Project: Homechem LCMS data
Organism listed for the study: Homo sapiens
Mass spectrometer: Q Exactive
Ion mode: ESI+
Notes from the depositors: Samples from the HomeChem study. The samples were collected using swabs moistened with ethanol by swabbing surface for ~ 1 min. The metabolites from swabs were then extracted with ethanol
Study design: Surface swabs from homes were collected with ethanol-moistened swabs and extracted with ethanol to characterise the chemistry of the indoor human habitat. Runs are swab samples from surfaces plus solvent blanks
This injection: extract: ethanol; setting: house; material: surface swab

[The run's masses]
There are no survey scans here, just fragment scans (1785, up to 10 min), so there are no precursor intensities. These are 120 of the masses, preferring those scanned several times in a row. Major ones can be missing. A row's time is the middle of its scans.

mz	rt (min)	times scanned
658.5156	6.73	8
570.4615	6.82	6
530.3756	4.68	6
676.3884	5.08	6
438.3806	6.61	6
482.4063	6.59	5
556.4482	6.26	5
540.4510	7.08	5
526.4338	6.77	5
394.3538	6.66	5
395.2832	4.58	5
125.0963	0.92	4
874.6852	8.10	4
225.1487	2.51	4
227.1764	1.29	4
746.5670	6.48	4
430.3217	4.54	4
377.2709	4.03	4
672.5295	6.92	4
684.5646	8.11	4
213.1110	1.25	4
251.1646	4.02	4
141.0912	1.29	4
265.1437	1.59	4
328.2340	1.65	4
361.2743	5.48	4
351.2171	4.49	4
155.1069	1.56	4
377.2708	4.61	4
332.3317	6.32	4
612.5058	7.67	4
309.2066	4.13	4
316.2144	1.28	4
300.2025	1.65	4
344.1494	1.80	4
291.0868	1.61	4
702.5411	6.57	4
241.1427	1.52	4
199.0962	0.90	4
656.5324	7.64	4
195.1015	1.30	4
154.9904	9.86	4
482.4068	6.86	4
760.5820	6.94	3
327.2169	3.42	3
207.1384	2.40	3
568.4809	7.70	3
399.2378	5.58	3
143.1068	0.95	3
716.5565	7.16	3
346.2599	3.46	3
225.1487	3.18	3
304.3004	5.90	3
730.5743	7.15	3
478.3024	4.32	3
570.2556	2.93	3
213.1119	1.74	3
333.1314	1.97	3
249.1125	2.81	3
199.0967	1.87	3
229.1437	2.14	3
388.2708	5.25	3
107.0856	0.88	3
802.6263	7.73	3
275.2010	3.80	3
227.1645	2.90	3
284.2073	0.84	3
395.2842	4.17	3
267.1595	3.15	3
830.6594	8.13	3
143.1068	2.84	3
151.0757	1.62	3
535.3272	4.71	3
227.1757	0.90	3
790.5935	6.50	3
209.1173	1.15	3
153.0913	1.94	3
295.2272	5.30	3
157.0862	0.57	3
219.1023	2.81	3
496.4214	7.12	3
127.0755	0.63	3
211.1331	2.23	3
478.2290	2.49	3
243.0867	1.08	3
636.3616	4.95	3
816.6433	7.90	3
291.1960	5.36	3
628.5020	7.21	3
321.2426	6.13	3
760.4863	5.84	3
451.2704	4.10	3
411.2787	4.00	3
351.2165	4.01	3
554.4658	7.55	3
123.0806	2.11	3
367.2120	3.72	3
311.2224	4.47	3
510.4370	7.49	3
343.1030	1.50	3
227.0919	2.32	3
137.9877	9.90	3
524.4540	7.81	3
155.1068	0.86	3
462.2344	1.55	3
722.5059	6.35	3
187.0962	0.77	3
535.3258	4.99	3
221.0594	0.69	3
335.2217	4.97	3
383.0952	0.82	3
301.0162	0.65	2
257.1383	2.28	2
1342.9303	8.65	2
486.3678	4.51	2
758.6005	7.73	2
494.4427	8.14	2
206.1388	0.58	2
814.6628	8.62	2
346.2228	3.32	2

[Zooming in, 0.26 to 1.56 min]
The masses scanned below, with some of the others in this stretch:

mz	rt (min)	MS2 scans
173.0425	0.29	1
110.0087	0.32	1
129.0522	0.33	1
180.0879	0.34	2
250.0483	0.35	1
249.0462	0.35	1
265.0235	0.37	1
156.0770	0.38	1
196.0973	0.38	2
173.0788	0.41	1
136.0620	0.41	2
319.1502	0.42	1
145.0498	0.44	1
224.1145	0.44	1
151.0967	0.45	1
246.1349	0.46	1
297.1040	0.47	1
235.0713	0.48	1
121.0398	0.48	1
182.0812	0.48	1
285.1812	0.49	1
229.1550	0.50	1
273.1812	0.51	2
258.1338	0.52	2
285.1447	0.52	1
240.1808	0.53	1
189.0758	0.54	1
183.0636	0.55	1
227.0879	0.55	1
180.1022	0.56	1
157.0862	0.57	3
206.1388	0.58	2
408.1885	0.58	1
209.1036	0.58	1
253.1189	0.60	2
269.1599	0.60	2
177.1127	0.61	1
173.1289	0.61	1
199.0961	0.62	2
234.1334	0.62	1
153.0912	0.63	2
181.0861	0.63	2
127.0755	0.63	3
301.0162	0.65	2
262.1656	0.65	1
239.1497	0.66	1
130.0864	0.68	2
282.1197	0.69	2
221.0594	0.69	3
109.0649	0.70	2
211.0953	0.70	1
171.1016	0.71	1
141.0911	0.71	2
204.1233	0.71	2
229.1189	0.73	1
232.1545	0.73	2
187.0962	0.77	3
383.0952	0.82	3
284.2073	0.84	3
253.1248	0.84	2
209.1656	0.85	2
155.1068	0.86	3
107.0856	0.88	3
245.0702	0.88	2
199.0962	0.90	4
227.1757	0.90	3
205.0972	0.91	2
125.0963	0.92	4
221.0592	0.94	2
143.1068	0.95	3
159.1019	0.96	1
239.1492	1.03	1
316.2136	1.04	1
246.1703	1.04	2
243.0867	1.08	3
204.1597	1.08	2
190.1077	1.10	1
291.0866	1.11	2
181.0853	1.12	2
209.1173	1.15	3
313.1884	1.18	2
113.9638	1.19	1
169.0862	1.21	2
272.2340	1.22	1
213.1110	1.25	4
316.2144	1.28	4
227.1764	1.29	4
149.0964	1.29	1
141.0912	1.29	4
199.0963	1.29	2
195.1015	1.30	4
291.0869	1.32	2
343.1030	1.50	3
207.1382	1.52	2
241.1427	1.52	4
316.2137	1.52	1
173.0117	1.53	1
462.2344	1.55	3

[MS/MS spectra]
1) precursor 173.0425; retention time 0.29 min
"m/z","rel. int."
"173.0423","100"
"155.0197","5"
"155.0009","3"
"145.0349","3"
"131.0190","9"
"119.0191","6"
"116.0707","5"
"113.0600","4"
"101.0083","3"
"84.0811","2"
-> No annotation.

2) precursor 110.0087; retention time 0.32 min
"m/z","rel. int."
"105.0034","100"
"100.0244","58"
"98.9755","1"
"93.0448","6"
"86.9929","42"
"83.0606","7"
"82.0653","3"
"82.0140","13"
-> Likely magnesium adduct ion: MgC3H4NO2+.

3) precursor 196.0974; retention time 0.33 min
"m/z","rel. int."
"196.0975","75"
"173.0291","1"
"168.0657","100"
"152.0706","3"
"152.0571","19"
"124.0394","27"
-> C10H14NO3+; most likely C10H14NO3 as [M]+. No structure assigned.
Possible structures for C10H14NO3 [M]+ (probability):
0.17 CCOC(=O)c1ccc[n+](CCO)c1 (in silico)
0.04 CCOC(=O)c1cc[n+](CCO)cc1 (in silico)
0.79 other
Annotated peaks:
196.0975 precursor
168.0657 C8H10NO3+
124.0394 C6H6NO2+

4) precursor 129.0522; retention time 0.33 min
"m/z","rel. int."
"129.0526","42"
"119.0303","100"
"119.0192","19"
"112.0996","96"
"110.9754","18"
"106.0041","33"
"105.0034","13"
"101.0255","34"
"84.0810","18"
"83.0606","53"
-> By mass alone: 83.0606 C4H7N2+.

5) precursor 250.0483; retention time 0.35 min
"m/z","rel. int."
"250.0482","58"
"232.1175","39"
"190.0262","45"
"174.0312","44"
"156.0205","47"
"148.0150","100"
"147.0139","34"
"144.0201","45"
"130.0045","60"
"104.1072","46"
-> Losses from the precursor: C2H4O2 to 190.0262.

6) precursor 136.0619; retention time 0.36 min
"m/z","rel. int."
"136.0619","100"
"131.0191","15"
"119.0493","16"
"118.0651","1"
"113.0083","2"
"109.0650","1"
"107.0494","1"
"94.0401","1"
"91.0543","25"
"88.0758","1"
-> Composition C5H6N5+; not identified further.

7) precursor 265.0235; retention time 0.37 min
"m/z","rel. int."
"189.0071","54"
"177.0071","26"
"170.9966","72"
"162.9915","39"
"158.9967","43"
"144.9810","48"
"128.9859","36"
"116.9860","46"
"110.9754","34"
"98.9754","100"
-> Likely calcium adduct ion: CaC7H13O8+.

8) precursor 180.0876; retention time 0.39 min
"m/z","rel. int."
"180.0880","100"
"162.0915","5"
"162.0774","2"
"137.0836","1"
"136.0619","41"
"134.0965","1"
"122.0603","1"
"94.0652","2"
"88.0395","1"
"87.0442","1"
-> Ion formula probably C7H10N5O+.
Possible structures for C7H9N5O [M+H]+ (probability):
0.29 2-(6-aminopurin-9-yl)ethanol, Nc1ncnc2c1ncn2CCO
0.11 2-(6-imino-7H-purin-1-yl)ethanol, N=c1c2[nH]cnc2ncn1CCO
0.60 other
Annotated peaks:
180.0880 precursor
162.0774 C7H8N5+
136.0619 C5H6N5+

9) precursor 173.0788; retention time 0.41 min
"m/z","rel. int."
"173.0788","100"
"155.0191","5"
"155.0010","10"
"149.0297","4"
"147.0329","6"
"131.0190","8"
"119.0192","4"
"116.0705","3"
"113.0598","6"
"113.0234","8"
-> By mass alone: 116.0705 C5H10NO2+, 113.0234 C5H5O3+.

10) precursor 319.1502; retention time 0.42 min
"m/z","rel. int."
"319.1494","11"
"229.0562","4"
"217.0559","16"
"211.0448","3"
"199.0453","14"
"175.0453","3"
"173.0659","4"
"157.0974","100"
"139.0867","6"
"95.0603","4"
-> Ion formula probably C13H23N2O7+.
Annotated peaks:
319.1494 precursor
157.0974 C7H13N2O2+
139.0867 C7H11N2O+

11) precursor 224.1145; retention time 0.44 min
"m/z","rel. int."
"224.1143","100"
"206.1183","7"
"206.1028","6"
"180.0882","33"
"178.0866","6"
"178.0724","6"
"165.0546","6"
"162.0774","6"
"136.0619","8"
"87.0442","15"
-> Ion formula probably C9H14N5O2+. A better scan would help confirm this.
Annotated peaks:
224.1143 precursor
180.0882 C7H10N5O+
178.0724 C7H8N5O+
162.0774 C7H8N5+
136.0619 C5H6N5+
87.0442 C4H7O2+

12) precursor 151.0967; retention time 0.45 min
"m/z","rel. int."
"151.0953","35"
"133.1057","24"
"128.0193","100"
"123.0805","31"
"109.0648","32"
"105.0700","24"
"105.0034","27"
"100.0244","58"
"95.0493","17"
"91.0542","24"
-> Ion formula probably C6H15O4+. Some main peaks are unassigned, so the spectrum may be mixed.

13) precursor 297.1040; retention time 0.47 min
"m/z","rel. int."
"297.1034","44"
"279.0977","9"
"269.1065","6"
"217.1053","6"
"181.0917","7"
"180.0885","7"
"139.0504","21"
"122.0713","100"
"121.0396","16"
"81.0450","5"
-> By mass alone: 139.0504 C6H7N2O2+, 81.0450 C4H5N2+.

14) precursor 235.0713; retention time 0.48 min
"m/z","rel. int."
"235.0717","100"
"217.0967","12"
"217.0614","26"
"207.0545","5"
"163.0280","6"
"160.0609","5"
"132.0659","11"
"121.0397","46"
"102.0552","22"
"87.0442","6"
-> Ion formula probably C11H11N2O4+.
Annotated peaks:
235.0717 precursor
217.0614 C11H9N2O3+
121.0397 C6H5N2O+
87.0442 C4H7O2+

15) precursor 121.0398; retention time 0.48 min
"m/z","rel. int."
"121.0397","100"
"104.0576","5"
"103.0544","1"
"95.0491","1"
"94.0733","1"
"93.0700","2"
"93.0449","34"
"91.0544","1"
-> C6H5N2O+; most likely C6H4N2O as [M+H]+. No structure assigned.
Annotated peaks:
121.0397 precursor
93.0449 C5H5N2+

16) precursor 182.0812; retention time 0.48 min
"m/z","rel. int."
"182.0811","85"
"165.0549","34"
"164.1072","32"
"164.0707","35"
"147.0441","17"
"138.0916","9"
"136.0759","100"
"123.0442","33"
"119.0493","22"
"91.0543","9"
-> Composition C9H12NO3+; not identified further.
Annotated peaks:
182.0811 precursor
165.0549 C9H9O3+
164.0707 C9H10NO2+
147.0441 C9H7O2+
138.0916 C8H12NO+
136.0759 C8H10NO+
123.0442 C7H7O2+
119.0493 C8H7O+
91.0543 C7H7+

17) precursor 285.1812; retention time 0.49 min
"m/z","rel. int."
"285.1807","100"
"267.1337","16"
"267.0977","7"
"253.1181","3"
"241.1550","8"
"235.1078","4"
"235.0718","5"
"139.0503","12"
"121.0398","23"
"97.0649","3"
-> Ion formula probably C14H25N2O4+. Another ion of the same compound would help confirm this.
Annotated peaks:
285.1807 precursor
241.1550 C12H21N2O3+
139.0503 C6H7N2O2+
121.0398 C6H5N2O+
97.0649 C6H9O+

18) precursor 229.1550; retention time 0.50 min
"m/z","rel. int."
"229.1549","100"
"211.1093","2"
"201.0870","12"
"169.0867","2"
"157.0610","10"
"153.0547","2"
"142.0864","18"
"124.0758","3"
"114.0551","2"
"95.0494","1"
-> Ion formula probably C11H21N2O3+.
Annotated peaks:
229.1549 precursor
169.0867 C9H13O3+
157.0610 C6H9N2O3+
142.0864 C7H12NO2+
124.0758 C7H10NO+
114.0551 C5H8NO2+
95.0494 C6H7O+

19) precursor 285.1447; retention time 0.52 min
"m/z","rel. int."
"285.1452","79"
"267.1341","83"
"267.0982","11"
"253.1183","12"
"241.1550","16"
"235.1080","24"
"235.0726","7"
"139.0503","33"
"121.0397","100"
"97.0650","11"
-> Composition C13H21N2O5+; not identified further.
Annotated peaks:
285.1452 precursor
267.1341 C13H19N2O4+
253.1183 C12H17N2O4+
241.1550 C12H21N2O3+
235.1080 C12H15N2O3+
139.0503 C6H7N2O2+
121.0397 C6H5N2O+
97.0650 C6H9O+

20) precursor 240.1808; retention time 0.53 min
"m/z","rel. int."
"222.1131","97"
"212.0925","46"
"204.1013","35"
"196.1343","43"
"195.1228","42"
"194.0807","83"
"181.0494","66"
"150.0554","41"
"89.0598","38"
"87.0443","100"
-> Composition C10H26NO5+; not identified further. A better scan would help confirm this.

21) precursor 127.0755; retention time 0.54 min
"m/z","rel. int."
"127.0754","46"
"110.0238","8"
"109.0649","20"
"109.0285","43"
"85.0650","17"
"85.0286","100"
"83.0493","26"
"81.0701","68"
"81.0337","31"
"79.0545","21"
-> C7H11O2+; most likely C7H10O2 as [M+H]+. No structure assigned.
Possible structures for C7H10O2 [M+H]+ (probability):
0.09 2-oxohept-3-enal, CCCC=CC(=O)C=O
0.06 5-propylfuran-3-one, CCCC1=CC(=O)CO1
0.04 2-propylbut-2-enedial, CCCC(C=O)=CC=O
0.04 4-oxohept-2-enal, CCCC(=O)C=CC=O
0.77 other
Annotated peaks:
127.0754 precursor
109.0649 C7H9O+
85.0650 C5H9O+
85.0286 C4H5O2+
83.0493 C5H7O+
81.0701 C6H9+
81.0337 C5H5O+
79.0545 C6H7+

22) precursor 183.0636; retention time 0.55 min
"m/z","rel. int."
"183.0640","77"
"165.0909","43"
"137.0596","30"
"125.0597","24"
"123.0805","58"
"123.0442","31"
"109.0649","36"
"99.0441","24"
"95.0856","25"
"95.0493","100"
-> By mass alone: 125.0597 C7H9O2+, 123.0805 C8H11O+, 123.0442 C7H7O2+, 109.0649 C7H9O+, 99.0441 C5H7O2+, 95.0856 C7H11+, 95.0493 C6H7O+.

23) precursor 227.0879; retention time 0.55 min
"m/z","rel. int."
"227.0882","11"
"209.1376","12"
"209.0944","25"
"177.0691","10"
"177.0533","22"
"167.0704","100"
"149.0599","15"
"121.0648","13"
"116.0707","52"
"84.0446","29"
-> Ion formula probably C9H16NaO5+.
Annotated peaks:
227.0882 precursor
167.0704 C9H11O3+
149.0599 C9H9O2+
121.0648 C8H9O+

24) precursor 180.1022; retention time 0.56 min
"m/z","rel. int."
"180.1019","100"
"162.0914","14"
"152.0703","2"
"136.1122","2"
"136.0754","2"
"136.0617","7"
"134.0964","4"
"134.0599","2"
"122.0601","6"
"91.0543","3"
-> C10H14NO2+; most likely C10H13NO2 as [M+H]+. No structure assigned.
Possible structures for C10H13NO2 [M+H]+ (probability):
0.06 Maltoxazine, O=C1CCC2=C1N1CCCC1OC2
0.04 CC(O)=C1CC(=O)C2=C1CCCN2
0.90 other
Annotated peaks:
180.1019 precursor
162.0914 C10H12NO+
152.0703 C8H10NO2+
136.1122 C9H14N+
136.0754 C8H10NO+
134.0964 C9H12N+
134.0599 C8H8NO+
122.0601 C7H8NO+
91.0543 C7H7+

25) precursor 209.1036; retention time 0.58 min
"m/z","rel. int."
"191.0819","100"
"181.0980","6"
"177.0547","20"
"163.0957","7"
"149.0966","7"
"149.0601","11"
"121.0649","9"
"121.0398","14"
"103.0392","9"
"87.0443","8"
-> By mass alone: 149.0966 C10H13O+, 103.0392 C4H7O3+, 87.0443 C4H7O2+.

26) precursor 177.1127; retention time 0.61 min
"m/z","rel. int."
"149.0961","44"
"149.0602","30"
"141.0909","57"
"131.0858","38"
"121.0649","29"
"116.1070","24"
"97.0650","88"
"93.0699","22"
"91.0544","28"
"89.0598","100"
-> The ion at 89.0598 would be the monomer if this is a proton-bound dimer. Losses from the precursor: 2 H2O to 141.0909. By mass alone: 116.1070 C6H14NO+, 89.0598 C4H9O2+. Commonly read as 89.0598 (polyethylene glycol unit), though other structures fit.

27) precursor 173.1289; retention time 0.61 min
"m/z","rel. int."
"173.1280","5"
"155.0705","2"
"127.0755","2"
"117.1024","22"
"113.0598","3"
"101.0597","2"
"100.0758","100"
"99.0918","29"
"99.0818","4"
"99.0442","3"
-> [M+H]+ of C8H16N2O2; best candidate, uncertain: N-[2-(propanoylamino)ethyl]propanamide, CCC(=O)NCCNC(=O)CC.
Possible structures for C8H16N2O2 [M+H]+ (probability):
0.53 N-[2-(propanoylamino)ethyl]propanamide, CCC(=O)NCCNC(=O)CC
0.47 other
Annotated peaks:
173.1280 precursor
117.1024 C5H13N2O+
100.0758 C5H10NO+
99.0918 C5H11N2+

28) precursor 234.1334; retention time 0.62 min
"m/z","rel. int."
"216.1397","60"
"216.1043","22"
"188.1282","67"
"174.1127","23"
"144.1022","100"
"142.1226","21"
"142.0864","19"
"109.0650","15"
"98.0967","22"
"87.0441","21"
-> Ion formula probably C10H20NO5+. A better scan would help confirm this.
Annotated peaks:
188.1282 C9H18NO3+
174.1127 C8H16NO3+
144.1022 C7H14NO2+
142.1226 C8H16NO+
142.0864 C7H12NO2+
109.0650 C7H9O+
98.0967 C6H12N+
87.0441 C4H7O2+

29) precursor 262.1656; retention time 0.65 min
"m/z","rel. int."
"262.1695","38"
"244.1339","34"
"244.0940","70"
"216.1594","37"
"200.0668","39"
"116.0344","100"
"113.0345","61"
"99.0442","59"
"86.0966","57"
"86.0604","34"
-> Ion formula probably C12H24NO5+.
Annotated peaks:
216.1594 C11H22NO3+
116.0344 C4H6NO3+
99.0442 C5H7O2+
86.0966 C5H12N+
86.0604 C4H8NO+

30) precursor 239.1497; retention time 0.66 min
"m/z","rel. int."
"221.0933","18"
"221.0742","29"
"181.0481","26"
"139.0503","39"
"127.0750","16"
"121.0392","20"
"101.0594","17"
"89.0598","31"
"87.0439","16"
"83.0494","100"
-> [M+H]+ of C10H22O6; best candidate, uncertain: pentaethylene glycol, OCCOCCOCCOCCOCCO. A better scan would help confirm this.
Possible structures for C10H22O6 [M+H]+ (probability):
0.69 pentaethylene glycol, OCCOCCOCCOCCOCCO
0.31 other
Annotated peaks:
127.0750 C7H11O2+
101.0594 C5H9O2+
89.0598 C4H9O2+
87.0439 C4H7O2+
83.0494 C5H7O+

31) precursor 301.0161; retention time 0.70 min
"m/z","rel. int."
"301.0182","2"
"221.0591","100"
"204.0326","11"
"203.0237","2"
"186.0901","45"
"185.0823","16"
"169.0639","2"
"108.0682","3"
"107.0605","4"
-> Ranked ion formulas (unconfirmed): C10H10ClN4O3S+, score 0.42. Losses from the precursor: SO3 to 221.0591.

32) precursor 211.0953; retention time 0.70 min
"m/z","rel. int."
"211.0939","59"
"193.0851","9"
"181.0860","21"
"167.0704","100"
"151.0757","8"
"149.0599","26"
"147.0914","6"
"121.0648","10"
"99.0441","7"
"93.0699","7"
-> Ion formula probably C9H16NaO4+. The call may need more than this one scan.

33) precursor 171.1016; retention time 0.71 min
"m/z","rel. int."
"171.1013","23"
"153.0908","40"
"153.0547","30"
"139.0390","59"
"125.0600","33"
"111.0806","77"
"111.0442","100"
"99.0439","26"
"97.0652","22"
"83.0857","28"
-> C9H15O3+; most likely C9H14O3 as [M+H]+. No structure assigned.
Annotated peaks:
171.1013 precursor
153.0908 C9H13O2+
125.0600 C7H9O2+
111.0806 C7H11O+
111.0442 C6H7O2+
99.0439 C5H7O2+
97.0652 C6H9O+
83.0857 C6H11+

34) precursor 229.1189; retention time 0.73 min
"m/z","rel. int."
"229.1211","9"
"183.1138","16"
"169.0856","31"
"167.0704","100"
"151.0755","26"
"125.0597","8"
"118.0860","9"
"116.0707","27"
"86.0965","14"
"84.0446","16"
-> C10H17N2O4+; most likely C10H16N2O4 as [M+H]+. No structure assigned.
Annotated peaks:
229.1211 precursor
183.1138 C9H15N2O2+
169.0856 C9H13O3+
167.0704 C9H11O3+
151.0755 C9H11O2+
125.0597 C7H9O2+
118.0860 C5H12NO2+
116.0707 C5H10NO2+
86.0965 C5H12N+
84.0446 C4H6NO+

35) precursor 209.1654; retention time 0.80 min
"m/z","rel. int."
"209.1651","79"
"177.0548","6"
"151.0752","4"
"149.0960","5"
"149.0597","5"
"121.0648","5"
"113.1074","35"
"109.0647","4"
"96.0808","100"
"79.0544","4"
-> Composition C12H21N2O+; not identified further.
Possible structures for C12H20N2O [M+H]+ (probability):
0.12 1-(3,4,5,6-tetrahydro-2H-azepin-7-yl)azepan-2-one, O=C1CCCCCN1C1=NCCCCC1
0.88 other
Annotated peaks:
209.1651 precursor
149.0960 C10H13O+
121.0648 C8H9O+
113.1074 C6H13N2+
109.0647 C7H9O+
96.0808 C6H10N+
79.0544 C6H7+

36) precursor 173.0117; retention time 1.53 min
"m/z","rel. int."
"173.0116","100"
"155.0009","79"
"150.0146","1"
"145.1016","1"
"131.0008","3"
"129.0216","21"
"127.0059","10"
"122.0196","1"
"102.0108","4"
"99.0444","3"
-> C6H6ClN2O2+; most likely C6H5ClN2O2 as [M+H]+. No structure assigned.
Possible structures for C6H5ClN2O2 [M+H]+ (probability):
0.10 O=C(O)C=Cc1nc[nH]c1Cl (in silico)
0.90 other
Annotated peaks:
173.0116 precursor
155.0009 C6H4ClN2O+
131.0008 C4H4ClN2O+
129.0216 C5H6ClN2+
127.0059 C5H4ClN2+
102.0108 C4H5ClN+

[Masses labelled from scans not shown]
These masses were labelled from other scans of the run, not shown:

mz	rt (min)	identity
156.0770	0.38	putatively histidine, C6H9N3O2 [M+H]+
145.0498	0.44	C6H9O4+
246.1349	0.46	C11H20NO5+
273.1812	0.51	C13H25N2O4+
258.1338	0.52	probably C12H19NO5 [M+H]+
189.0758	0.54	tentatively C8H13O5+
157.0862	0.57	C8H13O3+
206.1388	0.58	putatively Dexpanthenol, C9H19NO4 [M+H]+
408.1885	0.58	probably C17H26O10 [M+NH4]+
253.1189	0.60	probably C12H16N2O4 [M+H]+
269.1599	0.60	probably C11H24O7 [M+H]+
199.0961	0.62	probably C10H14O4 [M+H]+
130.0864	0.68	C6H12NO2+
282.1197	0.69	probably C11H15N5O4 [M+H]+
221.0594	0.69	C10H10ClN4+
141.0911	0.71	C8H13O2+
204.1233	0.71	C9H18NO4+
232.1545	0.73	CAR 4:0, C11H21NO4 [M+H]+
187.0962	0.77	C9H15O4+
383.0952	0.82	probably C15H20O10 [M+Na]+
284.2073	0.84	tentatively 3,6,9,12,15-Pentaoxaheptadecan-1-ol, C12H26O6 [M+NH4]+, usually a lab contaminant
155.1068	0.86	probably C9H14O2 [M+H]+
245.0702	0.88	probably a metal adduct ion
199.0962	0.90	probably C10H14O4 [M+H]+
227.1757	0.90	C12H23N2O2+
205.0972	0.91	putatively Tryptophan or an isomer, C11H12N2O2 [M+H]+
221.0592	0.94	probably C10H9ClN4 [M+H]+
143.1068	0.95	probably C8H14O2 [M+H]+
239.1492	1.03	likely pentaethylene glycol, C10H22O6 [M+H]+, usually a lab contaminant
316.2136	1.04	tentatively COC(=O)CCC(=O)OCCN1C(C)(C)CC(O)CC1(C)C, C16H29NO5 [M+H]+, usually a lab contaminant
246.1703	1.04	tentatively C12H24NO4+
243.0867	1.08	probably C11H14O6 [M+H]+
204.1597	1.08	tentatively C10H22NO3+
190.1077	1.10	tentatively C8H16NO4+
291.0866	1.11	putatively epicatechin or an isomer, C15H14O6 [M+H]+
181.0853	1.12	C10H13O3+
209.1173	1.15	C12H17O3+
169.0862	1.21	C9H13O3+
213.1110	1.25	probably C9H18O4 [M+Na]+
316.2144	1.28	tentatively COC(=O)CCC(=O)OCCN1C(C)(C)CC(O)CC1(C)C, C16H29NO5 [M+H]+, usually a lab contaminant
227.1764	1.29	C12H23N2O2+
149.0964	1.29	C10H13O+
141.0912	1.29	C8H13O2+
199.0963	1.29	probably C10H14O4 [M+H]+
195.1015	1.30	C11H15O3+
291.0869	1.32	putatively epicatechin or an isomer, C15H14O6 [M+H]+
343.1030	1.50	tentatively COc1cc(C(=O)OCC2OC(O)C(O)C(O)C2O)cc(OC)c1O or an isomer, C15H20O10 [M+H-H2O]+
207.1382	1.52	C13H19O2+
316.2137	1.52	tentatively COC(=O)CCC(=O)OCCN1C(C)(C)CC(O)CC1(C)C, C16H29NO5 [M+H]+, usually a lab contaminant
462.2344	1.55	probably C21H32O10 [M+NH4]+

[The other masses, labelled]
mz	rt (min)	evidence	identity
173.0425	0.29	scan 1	no label
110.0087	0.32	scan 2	probably a magnesium adduct ion
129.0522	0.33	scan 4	no label
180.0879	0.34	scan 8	tentatively C7H10N5O+
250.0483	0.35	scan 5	no label
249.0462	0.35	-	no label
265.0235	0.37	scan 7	probably a calcium adduct ion
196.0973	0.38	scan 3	probably C10H14NO3 [M]+
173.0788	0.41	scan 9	no label
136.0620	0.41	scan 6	probably C5H6N5+
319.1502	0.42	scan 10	tentatively C13H23N2O7+
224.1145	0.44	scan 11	tentatively C9H14N5O2+
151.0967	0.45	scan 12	tentatively C6H15O4+ (the spectrum may be mixed)
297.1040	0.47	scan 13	no label
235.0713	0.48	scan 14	tentatively C11H11N2O4+
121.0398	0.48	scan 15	probably C6H4N2O [M+H]+
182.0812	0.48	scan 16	C9H12NO3+
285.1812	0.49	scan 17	tentatively C14H25N2O4+
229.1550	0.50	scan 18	tentatively C11H21N2O3+
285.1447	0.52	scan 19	C13H21N2O5+
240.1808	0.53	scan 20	probably C10H26NO5+
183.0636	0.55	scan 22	no label
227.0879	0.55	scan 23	tentatively C9H16NaO5+
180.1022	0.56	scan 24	probably C10H13NO2 [M+H]+
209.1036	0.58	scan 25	no label
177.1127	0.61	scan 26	no label
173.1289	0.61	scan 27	tentatively N-[2-(propanoylamino)ethyl]propanamide, C8H16N2O2 [M+H]+, usually a lab contaminant
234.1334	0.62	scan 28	tentatively C10H20NO5+
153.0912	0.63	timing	probably [M+H-H2O]+ of the molecule that gives 171.1016 (C9H14O3)
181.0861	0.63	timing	probably [M+H-H2O]+ of the molecule that gives 199.0961 (C10H14O4)
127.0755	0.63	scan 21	probably C7H10O2 [M+H]+
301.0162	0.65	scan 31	no label
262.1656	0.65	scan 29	tentatively C12H24NO5+
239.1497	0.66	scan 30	tentatively pentaethylene glycol, C10H22O6 [M+H]+, usually a lab contaminant
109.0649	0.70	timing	probably [M+H-H2O]+ of the molecule that gives 127.0755 (C7H10O2)
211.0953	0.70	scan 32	tentatively C9H16NaO4+
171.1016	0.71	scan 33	probably C9H14O3 [M+H]+
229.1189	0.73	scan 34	probably C10H16N2O4 [M+H]+
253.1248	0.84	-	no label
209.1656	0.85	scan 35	C12H21N2O+
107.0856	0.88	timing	probably [M+H-2H2O]+ of the molecule that gives 143.1068 (C8H14O2)
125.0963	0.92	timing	probably [M+H-H2O]+ of the molecule that gives 143.1068 (C8H14O2)
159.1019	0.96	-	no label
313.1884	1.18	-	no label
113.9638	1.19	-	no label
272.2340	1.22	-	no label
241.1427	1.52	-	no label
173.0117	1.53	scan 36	probably C6H5ClN2O2 [M+H]+

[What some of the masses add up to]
- At 0.62 min, 2 masses probably come from one molecule, C10H14O4: 199.0961 [M+H]+ and 181.0861 [M+H-H2O]+.
- At 0.63 min, 2 masses probably come from one molecule, C7H10O2: 127.0755 [M+H]+ and 109.0649 [M+H-H2O]+.
- At 0.71 min, 2 masses probably come from one molecule, C9H14O3: 171.1016 [M+H]+ and 153.0912 [M+H-H2O]+.
- At 0.95 min, 3 masses probably come from one molecule, C8H14O2: 143.1068 [M+H]+, 125.0963 [M+H-H2O]+ and 107.0856 [M+H-2H2O]+.